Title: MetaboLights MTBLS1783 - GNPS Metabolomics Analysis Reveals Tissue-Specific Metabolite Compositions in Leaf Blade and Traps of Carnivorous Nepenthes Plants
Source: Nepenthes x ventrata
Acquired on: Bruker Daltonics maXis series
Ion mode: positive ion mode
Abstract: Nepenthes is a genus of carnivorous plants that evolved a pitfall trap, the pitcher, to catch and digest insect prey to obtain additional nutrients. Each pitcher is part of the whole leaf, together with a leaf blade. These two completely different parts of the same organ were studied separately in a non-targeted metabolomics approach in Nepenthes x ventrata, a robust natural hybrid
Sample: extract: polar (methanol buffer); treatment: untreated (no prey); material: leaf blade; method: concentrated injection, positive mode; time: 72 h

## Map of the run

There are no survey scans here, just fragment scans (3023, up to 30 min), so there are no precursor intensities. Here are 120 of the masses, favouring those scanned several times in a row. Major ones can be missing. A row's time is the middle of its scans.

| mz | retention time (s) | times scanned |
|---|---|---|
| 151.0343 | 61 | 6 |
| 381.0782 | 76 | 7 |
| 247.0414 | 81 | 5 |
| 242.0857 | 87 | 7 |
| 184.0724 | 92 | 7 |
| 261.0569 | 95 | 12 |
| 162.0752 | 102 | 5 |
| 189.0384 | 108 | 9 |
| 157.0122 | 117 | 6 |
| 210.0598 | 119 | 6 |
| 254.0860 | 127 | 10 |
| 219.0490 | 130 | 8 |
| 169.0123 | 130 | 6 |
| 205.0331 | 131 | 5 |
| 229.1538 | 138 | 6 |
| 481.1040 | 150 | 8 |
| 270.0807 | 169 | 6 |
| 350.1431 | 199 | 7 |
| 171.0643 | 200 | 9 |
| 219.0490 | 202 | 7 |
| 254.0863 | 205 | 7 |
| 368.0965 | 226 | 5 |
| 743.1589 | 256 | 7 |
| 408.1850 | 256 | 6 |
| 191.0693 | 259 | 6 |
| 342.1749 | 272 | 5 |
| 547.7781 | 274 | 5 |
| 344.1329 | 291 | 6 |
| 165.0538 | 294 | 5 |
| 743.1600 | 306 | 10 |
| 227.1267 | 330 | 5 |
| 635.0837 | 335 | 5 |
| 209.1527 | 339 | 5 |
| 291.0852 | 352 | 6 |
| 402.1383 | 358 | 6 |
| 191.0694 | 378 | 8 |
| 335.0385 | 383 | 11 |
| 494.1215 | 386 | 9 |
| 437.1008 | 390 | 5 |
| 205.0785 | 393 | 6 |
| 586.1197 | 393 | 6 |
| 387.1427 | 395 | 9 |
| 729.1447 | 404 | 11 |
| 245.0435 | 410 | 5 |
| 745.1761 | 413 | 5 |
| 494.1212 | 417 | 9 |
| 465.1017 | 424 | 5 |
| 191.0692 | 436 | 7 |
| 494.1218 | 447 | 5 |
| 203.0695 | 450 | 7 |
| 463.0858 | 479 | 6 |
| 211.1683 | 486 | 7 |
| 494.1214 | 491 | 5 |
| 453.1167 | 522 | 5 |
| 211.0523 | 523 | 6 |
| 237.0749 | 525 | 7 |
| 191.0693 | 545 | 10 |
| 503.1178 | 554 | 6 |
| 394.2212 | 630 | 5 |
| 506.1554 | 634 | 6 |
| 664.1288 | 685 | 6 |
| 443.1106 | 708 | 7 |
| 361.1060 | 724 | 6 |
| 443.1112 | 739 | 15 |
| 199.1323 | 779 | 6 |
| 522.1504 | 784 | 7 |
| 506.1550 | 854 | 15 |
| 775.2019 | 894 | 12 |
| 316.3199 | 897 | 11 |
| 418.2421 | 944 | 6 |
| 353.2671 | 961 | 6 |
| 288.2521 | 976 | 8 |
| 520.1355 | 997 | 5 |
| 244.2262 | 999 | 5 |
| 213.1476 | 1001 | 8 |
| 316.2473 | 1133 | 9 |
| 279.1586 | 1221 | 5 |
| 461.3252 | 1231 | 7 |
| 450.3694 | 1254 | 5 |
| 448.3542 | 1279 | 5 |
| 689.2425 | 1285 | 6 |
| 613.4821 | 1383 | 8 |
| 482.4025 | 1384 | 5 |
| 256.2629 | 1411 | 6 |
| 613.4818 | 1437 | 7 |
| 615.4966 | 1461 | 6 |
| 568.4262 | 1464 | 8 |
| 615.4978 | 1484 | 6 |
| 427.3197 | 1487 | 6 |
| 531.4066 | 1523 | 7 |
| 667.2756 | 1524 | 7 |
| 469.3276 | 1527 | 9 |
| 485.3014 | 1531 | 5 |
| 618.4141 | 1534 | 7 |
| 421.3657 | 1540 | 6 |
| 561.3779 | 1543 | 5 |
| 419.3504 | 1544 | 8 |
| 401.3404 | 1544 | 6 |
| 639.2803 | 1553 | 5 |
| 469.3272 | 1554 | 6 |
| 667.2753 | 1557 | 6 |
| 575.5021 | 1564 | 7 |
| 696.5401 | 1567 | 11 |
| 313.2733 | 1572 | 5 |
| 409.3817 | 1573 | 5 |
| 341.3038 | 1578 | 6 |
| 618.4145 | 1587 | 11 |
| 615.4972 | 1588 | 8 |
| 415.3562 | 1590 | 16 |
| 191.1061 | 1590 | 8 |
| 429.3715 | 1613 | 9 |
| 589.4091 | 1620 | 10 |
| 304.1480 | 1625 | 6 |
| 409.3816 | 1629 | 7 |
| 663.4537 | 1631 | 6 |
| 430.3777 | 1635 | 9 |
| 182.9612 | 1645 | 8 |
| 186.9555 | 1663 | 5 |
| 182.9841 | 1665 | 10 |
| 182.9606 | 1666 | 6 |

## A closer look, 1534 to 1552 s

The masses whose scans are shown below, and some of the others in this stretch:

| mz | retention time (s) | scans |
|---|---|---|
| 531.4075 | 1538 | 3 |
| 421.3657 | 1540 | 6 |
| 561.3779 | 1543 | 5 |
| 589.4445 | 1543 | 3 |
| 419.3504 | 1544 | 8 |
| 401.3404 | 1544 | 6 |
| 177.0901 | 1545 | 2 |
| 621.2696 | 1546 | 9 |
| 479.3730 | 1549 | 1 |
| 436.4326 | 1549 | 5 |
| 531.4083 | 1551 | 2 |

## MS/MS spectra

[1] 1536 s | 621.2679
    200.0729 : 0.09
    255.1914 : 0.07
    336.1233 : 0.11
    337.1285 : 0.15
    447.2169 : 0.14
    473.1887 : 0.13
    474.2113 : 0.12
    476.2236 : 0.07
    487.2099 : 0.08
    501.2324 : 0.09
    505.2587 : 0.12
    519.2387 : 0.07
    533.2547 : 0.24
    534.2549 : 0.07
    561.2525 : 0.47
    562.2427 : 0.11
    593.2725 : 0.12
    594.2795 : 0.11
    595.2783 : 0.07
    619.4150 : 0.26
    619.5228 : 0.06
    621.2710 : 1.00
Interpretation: Mass differences fit CO to 593.2725. No formula scored well. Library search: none.

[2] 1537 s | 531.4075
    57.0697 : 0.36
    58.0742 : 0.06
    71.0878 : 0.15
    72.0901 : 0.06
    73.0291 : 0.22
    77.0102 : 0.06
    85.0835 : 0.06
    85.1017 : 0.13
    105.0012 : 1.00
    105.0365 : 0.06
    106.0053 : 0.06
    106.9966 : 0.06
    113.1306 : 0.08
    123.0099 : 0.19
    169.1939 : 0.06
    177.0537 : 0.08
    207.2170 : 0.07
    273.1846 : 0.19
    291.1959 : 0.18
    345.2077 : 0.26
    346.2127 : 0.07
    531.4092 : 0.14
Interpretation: C30H59O5S+; most likely C30H58O5S as [M+H]+. No structure assigned. (p = 0.93). Likely class: Carboxylic acids and derivatives.
Fragment ions:
  57.0697: C4H9+
  73.0291: C3H5O2+
  85.1017: C6H13+
  105.0012: C3H5O2S+
  105.0365: C4H9OS+
  106.9966: C2H3O5+
  123.0099: C3H7O3S+
  169.1939: C12H25+
  273.1846: C18H25O2+
  291.1959: C18H27O3+
  345.2077: C18H33O4S+
  531.4092: C30H59O5S+ (precursor)

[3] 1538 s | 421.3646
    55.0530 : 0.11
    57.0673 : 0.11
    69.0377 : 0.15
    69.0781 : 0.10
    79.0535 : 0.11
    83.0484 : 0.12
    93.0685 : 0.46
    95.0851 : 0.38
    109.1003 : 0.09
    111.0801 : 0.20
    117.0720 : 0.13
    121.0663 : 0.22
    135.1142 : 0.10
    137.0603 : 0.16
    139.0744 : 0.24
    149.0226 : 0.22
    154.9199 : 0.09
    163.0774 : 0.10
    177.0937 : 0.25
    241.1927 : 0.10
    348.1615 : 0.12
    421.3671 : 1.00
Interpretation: Tentative composition C27H49O3+.

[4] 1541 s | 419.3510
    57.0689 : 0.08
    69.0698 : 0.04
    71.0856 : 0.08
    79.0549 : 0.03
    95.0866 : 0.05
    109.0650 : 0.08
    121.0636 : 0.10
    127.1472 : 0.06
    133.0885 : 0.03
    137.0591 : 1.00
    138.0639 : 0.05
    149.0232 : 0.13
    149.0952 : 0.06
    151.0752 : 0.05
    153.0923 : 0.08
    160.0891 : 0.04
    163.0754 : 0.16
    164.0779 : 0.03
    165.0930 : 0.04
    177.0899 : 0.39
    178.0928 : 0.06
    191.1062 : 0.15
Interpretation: Ion formula C27H47O3+; adduct and structure open. (p = 1.00). Likely class: Prenol lipids.
Fragment ions:
  57.0689: C4H9+
  69.0698: C5H9+
  71.0856: C5H11+
  109.0650: C7H9O+
  121.0636: C8H9O+
  127.1472: C9H19+
  137.0591: C8H9O2+
  149.0952: C10H13O+
  151.0752: C9H11O2+
  163.0754: C10H11O2+
  177.0899: C11H13O2+
  191.1062: C12H15O2+

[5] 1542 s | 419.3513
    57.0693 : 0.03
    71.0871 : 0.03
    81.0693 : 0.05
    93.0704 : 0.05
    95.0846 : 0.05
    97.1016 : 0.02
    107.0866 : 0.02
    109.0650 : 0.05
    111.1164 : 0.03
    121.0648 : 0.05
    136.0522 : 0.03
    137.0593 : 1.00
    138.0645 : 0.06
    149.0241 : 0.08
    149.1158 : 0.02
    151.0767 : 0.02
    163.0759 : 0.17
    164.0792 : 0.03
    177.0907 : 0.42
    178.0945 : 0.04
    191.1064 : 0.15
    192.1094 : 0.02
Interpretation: C27H47O3+; most likely C27H46O3 as [M+H]+. No structure assigned. (p = 0.93). Likely class: Prenol lipids.
Fragment ions:
  81.0693: C6H9+
  93.0704: C7H9+
  95.0846: C7H11+
  109.0650: C7H9O+
  121.0648: C8H9O+
  137.0593: C8H9O2+
  163.0759: C10H11O2+
  177.0907: C11H13O2+
  191.1064: C12H15O2+
Possible structures for C27H46O3 [M+H]+ (probability):
  Cc1cc(O)cc2c1OC(C)(CCCC(C)CCCC(C)CCCC(C)CO)CC2 0.49
  not listed 0.51

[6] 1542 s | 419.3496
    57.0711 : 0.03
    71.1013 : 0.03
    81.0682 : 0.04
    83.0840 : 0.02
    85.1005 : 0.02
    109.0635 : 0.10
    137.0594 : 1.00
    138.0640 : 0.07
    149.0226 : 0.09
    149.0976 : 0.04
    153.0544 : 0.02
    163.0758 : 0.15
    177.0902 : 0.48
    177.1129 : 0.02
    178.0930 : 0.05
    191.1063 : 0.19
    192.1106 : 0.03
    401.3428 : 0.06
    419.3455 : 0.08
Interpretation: C27H47O3+; most likely C27H46O3 as [M+H]+. No structure assigned. (p = 0.94). Likely class: Prenol lipids.
Fragment ions:
  137.0594: C8H9O2+
  163.0758: C10H11O2+
  177.0902: C11H13O2+
  191.1063: C12H15O2+
Possible structures for C27H46O3 [M+H]+ (probability):
  Cc1cc(O)cc2c1OC(C)(CCCC(C)CCCC(C)CCCC(C)CO)CC2 0.49
  not listed 0.51

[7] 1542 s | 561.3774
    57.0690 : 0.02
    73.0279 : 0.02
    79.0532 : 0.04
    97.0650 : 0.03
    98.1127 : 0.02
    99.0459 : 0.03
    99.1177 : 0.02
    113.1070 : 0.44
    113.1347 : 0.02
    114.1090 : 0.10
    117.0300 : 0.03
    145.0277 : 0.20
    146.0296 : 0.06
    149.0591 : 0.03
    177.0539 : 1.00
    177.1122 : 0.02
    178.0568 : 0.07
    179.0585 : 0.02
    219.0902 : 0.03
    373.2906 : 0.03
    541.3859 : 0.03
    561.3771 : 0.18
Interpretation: [M+H]+ of C33H52O7, probably COc1cc(C=CC(=O)OCC2COC(=O)CCCCCCCCCCCCCCCCCCCO2)ccc1O. (p = 0.71).
Fragment ions:
  145.0277: C9H5O2+
  177.0539: C10H9O3+ feruloyl acylium
  561.3771: C33H53O7+ (precursor)
Possible structures for C33H52O7 [M+H]+ (probability):
  COc1cc(C=CC(=O)OCC2COC(=O)CCCCCCCCCCCCCCCCCCCO2)ccc1O 0.71
  not listed 0.29

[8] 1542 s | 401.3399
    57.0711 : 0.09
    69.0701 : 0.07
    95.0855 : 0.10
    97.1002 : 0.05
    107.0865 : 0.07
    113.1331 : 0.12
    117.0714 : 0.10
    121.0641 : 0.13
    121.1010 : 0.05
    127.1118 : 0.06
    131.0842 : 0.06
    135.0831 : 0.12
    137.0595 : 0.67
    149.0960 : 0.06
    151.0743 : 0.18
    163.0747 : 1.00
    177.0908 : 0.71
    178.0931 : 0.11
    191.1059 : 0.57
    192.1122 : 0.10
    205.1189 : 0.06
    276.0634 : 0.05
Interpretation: Comes out with scan 5, and together they fit one molecule, C27H46O3, as [M+H]+ there and [M+H-H2O]+ here. So this ion is probably C27H45O2+.
Fragment ions:
  69.0701: C5H9+
  95.0855: C7H11+
  97.1002: C7H13+
  113.1331: C8H17+
  121.0641: C8H9O+
  121.1010: C9H13+
  127.1118: C8H15O+
  137.0595: C8H9O2+
  149.0960: C10H13O+
  151.0743: C9H11O2+
  163.0747: C10H11O2+
  177.0908: C11H13O2+
  191.1059: C12H15O2+

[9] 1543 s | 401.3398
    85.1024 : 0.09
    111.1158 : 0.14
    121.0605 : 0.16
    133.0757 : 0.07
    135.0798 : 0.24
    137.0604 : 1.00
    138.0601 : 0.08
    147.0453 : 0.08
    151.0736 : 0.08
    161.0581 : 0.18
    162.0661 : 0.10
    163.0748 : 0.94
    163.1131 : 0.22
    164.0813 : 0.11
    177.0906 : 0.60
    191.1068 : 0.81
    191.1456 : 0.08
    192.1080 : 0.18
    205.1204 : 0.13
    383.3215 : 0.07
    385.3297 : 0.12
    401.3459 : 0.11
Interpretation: Appears at about the same time as scan 5, and together they fit one molecule, C27H46O3, as [M+H]+ there and [M+H-H2O]+ here. The ion is then C27H45O2+.
Fragment ions:
  111.1158: C8H15+
  135.0798: C9H11O+
  137.0604: C8H9O2+
  163.0748: C10H11O2+
  177.0906: C11H13O2+
  191.1068: C12H15O2+
Possible structures for C27H44O2 [M+H]+ (probability):
  CC(C)=CCCC(C)CCCC(C)CCCC1(C)CCc2cc(O)cc(C)c2O1 0.06
  CC(=CCCC(C)CCCC1(C)CCc2cc(O)cc(C)c2O1)CCCC(C)C 0.05
  not listed 0.89

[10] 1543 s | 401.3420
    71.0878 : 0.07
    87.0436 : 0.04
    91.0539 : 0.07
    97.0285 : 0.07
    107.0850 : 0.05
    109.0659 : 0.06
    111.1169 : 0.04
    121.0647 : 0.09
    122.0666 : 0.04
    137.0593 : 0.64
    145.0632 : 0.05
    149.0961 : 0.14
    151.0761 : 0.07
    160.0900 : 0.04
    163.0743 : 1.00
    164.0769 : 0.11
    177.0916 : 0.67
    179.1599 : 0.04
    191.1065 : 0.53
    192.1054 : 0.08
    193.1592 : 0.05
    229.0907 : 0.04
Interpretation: Comes out with scan 5, and together they fit one molecule, C27H46O3, as [M+H]+ there and [M+H-H2O]+ here. So this ion is probably C27H45O2+.
Fragment ions:
  87.0436: C4H7O2+
  91.0539: C7H7+
  97.0285: C5H5O2+
  107.0850: C8H11+
  111.1169: C8H15+
  121.0647: C8H9O+
  137.0593: C8H9O2+
  149.0961: C10H13O+
  163.0743: C10H11O2+
  191.1065: C12H15O2+
  193.1592: C13H21O+

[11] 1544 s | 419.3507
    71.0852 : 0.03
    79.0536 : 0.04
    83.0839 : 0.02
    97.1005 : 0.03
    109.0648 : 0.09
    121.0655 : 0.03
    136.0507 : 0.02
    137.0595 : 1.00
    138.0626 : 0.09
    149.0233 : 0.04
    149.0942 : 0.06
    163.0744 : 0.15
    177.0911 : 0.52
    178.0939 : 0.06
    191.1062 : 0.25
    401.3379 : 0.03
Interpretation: Ion formula C27H47O3+; adduct and structure open. (p = 1.00). Likely class: Prenol lipids.
Fragment ions:
  109.0648: C7H9O+
  137.0595: C8H9O2+
  163.0744: C10H11O2+
  177.0911: C11H13O2+
  191.1062: C12H15O2+

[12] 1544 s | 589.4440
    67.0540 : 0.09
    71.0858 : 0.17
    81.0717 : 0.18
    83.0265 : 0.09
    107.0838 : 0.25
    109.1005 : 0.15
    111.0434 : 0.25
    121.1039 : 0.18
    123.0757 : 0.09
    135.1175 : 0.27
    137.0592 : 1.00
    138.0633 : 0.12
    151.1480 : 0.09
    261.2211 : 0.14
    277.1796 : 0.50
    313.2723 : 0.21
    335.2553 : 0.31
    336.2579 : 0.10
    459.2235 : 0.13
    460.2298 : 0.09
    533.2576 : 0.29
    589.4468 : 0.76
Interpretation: Tentative composition C36H61O6+. (p = 0.84).
Fragment ions:
  67.0540: C5H7+
  71.0858: C5H11+
  109.1005: C8H13+
  111.0434: C6H7O2+
  137.0592: C8H9O2+
  151.1480: C11H19+
  261.2211: C18H29O+
  277.1796: C17H25O3+
  313.2723: C19H37O3+
  589.4468: C36H61O6+ (precursor)

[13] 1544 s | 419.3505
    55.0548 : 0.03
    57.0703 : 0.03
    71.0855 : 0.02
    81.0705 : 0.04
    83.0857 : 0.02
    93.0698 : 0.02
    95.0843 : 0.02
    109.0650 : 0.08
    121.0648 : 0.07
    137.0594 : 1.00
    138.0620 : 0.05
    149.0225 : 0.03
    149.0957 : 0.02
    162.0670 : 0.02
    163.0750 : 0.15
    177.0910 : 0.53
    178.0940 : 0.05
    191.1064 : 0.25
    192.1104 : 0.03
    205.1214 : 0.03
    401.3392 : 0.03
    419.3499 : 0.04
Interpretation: Ion formula C27H47O3+; adduct and structure open. (p = 1.00). Likely class: Prenol lipids.
Fragment ions:
  109.0650: C7H9O+
  121.0648: C8H9O+
  137.0594: C8H9O2+
  163.0750: C10H11O2+
  177.0910: C11H13O2+
  191.1064: C12H15O2+
  419.3499: C27H47O3+ (precursor)

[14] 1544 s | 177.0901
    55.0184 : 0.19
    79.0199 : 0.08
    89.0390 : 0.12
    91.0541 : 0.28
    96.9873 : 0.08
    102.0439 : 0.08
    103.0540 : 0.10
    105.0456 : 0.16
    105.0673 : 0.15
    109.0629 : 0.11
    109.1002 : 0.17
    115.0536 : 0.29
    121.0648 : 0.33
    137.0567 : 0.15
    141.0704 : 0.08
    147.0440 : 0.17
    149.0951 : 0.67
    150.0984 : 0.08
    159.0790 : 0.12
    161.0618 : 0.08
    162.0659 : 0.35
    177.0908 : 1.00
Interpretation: C11H13O2+; most likely C11H12O2 as [M+H]+. No structure assigned. (p = 0.72).
Fragment ions:
  55.0184: C3H3O+
  89.0390: C7H5+ (C4H8O2 lost)
  91.0541: C7H7+ (C4H6O2 lost)
  103.0540: C8H7+ (C3H6O2 lost)
  115.0536: C9H7+ (C2H6O2 lost)
  121.0648: C8H9O+ (C3H4O lost)
  141.0704: C11H9+ (2 H2O lost)
  147.0440: C9H7O2+ (C2H6 lost)
  149.0951: C10H13O+ (CO lost)
  177.0908: C11H13O2+ (precursor)
Possible structures for C11H12O2 [M+H]+ (probability):
  3-(4-methoxyphenyl)-2-methylprop-2-enal, COc1ccc(C=C(C)C=O)cc1 0.10
  C=C(C)CC1=C(C)C(=O)C=CC1=O 0.04
  not listed 0.86

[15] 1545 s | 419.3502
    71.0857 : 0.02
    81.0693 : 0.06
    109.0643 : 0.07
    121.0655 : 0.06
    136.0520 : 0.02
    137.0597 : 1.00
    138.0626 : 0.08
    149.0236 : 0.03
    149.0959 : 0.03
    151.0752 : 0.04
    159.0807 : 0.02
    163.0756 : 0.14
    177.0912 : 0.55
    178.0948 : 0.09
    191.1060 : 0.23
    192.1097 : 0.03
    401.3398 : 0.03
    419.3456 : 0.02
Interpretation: Ion formula C27H47O3+; adduct and structure open. (p = 1.00). Likely class: Prenol lipids.
Fragment ions:
  81.0693: C6H9+
  109.0643: C7H9O+
  137.0597: C8H9O2+
  151.0752: C9H11O2+
  163.0756: C10H11O2+
  177.0912: C11H13O2+
  191.1060: C12H15O2+

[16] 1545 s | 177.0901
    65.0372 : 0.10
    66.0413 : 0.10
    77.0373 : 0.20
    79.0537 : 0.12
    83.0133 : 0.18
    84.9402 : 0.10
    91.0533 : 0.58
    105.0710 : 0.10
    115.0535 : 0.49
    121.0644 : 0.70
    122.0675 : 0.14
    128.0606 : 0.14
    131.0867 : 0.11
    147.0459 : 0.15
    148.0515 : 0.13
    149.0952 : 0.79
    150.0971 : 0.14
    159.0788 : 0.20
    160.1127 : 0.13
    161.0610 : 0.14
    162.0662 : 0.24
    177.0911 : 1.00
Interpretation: Ion formula C11H13O2+; adduct and structure open. (p = 1.00).
Fragment ions:
  79.0537: C6H7+ (C5H6O2 lost)
  83.0133: C4H3O2+ (C7H10 lost)
  91.0533: C7H7+ (C4H6O2 lost)
  115.0535: C9H7+ (C2H6O2 lost)
  121.0644: C8H9O+ (C3H4O lost)
  148.0515: C9H8O2+•
  149.0952: C10H13O+ (CO lost)
  162.0662: C10H10O2+•
  177.0911: C11H13O2+ (precursor)
Possible structures for C11H12O2 [M+H]+ (probability):
  3-(4-methoxyphenyl)-2-methylprop-2-enal, COc1ccc(C=C(C)C=O)cc1 0.24
  6-Methoxy-1-tetralone, COc1ccc2c(c1)CCCC2=O 0.08
  7-Methoxy-3,4-dihydro-1(2H)-naphthalenone, COc1ccc2c(c1)C(=O)CCC2 0.05
  not listed 0.63

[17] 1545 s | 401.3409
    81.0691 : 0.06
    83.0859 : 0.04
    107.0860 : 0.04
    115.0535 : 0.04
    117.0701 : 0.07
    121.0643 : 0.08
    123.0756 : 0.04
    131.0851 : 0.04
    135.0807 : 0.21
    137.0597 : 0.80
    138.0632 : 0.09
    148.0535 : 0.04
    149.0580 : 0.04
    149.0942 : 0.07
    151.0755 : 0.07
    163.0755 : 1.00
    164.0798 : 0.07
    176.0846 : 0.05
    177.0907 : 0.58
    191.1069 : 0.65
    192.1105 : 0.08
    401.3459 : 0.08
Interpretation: Comes out with scan 5, and together they fit one molecule, C27H46O3, as [M+H]+ there and [M+H-H2O]+ here. So this ion is probably C27H45O2+.
Fragment ions:
  81.0691: C6H9+
  117.0701: C9H9+
  121.0643: C8H9O+
  131.0851: C10H11+
  135.0807: C9H11O+
  137.0597: C8H9O2+
  151.0755: C9H11O2+
  163.0755: C10H11O2+
  177.0907: C11H13O2+
  191.1069: C12H15O2+

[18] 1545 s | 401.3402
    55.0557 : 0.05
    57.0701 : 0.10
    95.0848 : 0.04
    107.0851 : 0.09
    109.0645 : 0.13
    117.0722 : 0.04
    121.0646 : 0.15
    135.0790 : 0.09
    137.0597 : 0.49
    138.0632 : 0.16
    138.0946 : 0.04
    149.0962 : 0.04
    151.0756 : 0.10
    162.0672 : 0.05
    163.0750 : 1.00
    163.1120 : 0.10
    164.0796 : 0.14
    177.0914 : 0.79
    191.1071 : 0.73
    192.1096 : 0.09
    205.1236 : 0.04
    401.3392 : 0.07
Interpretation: Elutes with scan 5, and the two masses fit one molecule, C27H46O3, as [M+H]+ there and [M+H-H2O]+ here. That would make the ion C27H45O2+.
Fragment ions:
  57.0701: C4H9+
  95.0848: C7H11+
  107.0851: C8H11+
  109.0645: C7H9O+
  121.0646: C8H9O+
  137.0597: C8H9O2+
  149.0962: C10H13O+
  151.0756: C9H11O2+
  163.0750: C10H11O2+
  163.1120: C11H15O+
  177.0914: C11H13O2+
  191.1071: C12H15O2+
  401.3392: C27H45O2+ (precursor)

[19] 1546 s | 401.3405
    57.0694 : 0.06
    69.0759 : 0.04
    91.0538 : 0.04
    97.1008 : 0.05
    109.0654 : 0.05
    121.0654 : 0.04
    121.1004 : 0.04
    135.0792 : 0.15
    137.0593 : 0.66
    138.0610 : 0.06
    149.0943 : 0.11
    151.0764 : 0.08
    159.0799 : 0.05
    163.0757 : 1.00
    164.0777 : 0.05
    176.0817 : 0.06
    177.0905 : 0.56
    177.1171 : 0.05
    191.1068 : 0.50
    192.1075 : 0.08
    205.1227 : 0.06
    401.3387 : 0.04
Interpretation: Comes out with scan 5, and the two masses fit one molecule, C27H46O3, as [M+H]+ there and [M+H-H2O]+ here. That would make the ion C27H45O2+.
Fragment ions:
  57.0694: C4H9+
  91.0538: C7H7+
  97.1008: C7H13+
  109.0654: C7H9O+
  121.0654: C8H9O+
  135.0792: C9H11O+
  137.0593: C8H9O2+
  159.0799: C11H11O+
  163.0757: C10H11O2+
  177.0905: C11H13O2+
  191.1068: C12H15O2+
  205.1227: C13H17O2+
  401.3387: C27H45O2+ (precursor)

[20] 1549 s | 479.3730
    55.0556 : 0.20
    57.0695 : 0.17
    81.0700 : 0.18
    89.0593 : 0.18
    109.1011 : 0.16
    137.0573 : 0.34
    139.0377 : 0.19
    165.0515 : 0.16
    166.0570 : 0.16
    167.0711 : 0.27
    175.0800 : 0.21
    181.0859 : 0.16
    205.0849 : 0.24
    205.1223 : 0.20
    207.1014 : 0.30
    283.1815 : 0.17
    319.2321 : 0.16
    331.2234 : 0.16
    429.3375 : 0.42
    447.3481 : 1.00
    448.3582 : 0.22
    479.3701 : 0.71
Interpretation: Mass differences fit CH4O to 447.3481. Low-mass fragments fit 109.1011 C8H13+, 89.0593 C4H9O2+, 81.0700 C6H9+, 57.0695 C4H9+. Commonly read as 89.0593 (polyethylene glycol unit), though other structures fit. No formula scored well. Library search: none.

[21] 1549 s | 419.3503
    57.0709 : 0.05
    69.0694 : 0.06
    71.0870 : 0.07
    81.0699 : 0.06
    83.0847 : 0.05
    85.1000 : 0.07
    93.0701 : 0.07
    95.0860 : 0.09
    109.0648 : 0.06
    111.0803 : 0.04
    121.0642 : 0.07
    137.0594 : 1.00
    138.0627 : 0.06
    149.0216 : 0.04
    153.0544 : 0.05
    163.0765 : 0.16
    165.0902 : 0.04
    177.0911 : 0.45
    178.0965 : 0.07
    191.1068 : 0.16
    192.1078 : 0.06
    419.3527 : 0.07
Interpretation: Ion formula C27H47O3+; adduct and structure open. (p = 1.00). Likely class: Prenol lipids.
Fragment ions:
  69.0694: C5H9+
  81.0699: C6H9+
  83.0847: C6H11+
  85.1000: C6H13+
  93.0701: C7H9+
  95.0860: C7H11+
  109.0648: C7H9O+
  111.0803: C7H11O+
  121.0642: C8H9O+
  137.0594: C8H9O2+
  153.0544: C8H9O3+
  165.0902: C10H13O2+
  177.0911: C11H13O2+
  191.1068: C12H15O2+
  419.3527: C27H47O3+ (precursor)

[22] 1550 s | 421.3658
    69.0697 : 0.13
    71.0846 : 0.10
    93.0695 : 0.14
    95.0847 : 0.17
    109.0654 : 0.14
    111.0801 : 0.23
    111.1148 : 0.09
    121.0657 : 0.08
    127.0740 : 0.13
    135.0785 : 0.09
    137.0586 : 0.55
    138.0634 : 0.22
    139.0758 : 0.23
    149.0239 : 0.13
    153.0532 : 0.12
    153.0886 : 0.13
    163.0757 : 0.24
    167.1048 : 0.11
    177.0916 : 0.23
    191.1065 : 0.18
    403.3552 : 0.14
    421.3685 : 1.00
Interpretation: Ion formula C27H49O3+; adduct and structure open. (p = 0.99).
Fragment ions:
  69.0697: C5H9+
  71.0846: C5H11+
  93.0695: C7H9+
  95.0847: C7H11+
  109.0654: C7H9O+
  111.0801: C7H11O+
  137.0586: C8H9O2+
  139.0758: C8H11O2+
  163.0757: C10H11O2+
  177.0916: C11H13O2+
  191.1065: C12H15O2+
  403.3552: C27H47O2+ (H2O lost)
  421.3685: C27H49O3+ (precursor)

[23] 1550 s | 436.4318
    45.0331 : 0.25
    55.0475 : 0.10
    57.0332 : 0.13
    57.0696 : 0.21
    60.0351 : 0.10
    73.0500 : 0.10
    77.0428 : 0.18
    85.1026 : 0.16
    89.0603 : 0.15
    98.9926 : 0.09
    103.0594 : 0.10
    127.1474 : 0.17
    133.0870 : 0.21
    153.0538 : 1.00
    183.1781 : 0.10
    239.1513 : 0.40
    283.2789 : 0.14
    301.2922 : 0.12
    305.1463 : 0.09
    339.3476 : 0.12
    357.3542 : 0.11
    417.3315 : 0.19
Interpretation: Low-mass fragments fit 127.1474 C9H19+, 89.0603 C4H9O2+, 57.0696 C4H9+, 57.0332 C3H5O+, 45.0331 C2H5O+. No formula scored well. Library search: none.

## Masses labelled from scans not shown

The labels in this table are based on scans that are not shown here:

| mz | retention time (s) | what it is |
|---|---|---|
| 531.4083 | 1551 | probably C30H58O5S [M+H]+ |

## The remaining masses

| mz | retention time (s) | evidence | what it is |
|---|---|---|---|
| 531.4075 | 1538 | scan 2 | probably C30H58O5S [M+H]+ |
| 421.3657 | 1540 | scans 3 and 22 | tentatively C27H49O3+ |
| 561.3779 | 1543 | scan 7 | likely COc1cc(C=CC(=O)OCC2COC(=O)CCCCCCCCCCCCCCCCCCCO2)ccc1O, C33H52O7 [M+H]+ |
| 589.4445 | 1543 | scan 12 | tentatively C36H61O6+ |
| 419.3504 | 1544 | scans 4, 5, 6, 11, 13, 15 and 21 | probably C27H46O3 [M+H]+ |
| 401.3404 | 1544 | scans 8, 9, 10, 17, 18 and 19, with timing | probably [M+H-H2O]+ of the molecule that gives 419.3504 (C27H46O3) |
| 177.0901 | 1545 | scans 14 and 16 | probably C11H12O2 [M+H]+ |
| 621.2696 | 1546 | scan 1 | not assigned |
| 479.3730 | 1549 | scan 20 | not assigned |
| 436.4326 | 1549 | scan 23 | not assigned |

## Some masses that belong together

- At 1544 s, 2 masses probably come from one molecule, C27H46O3: 419.3504 [M+H]+ and 401.3404 [M+H-H2O]+.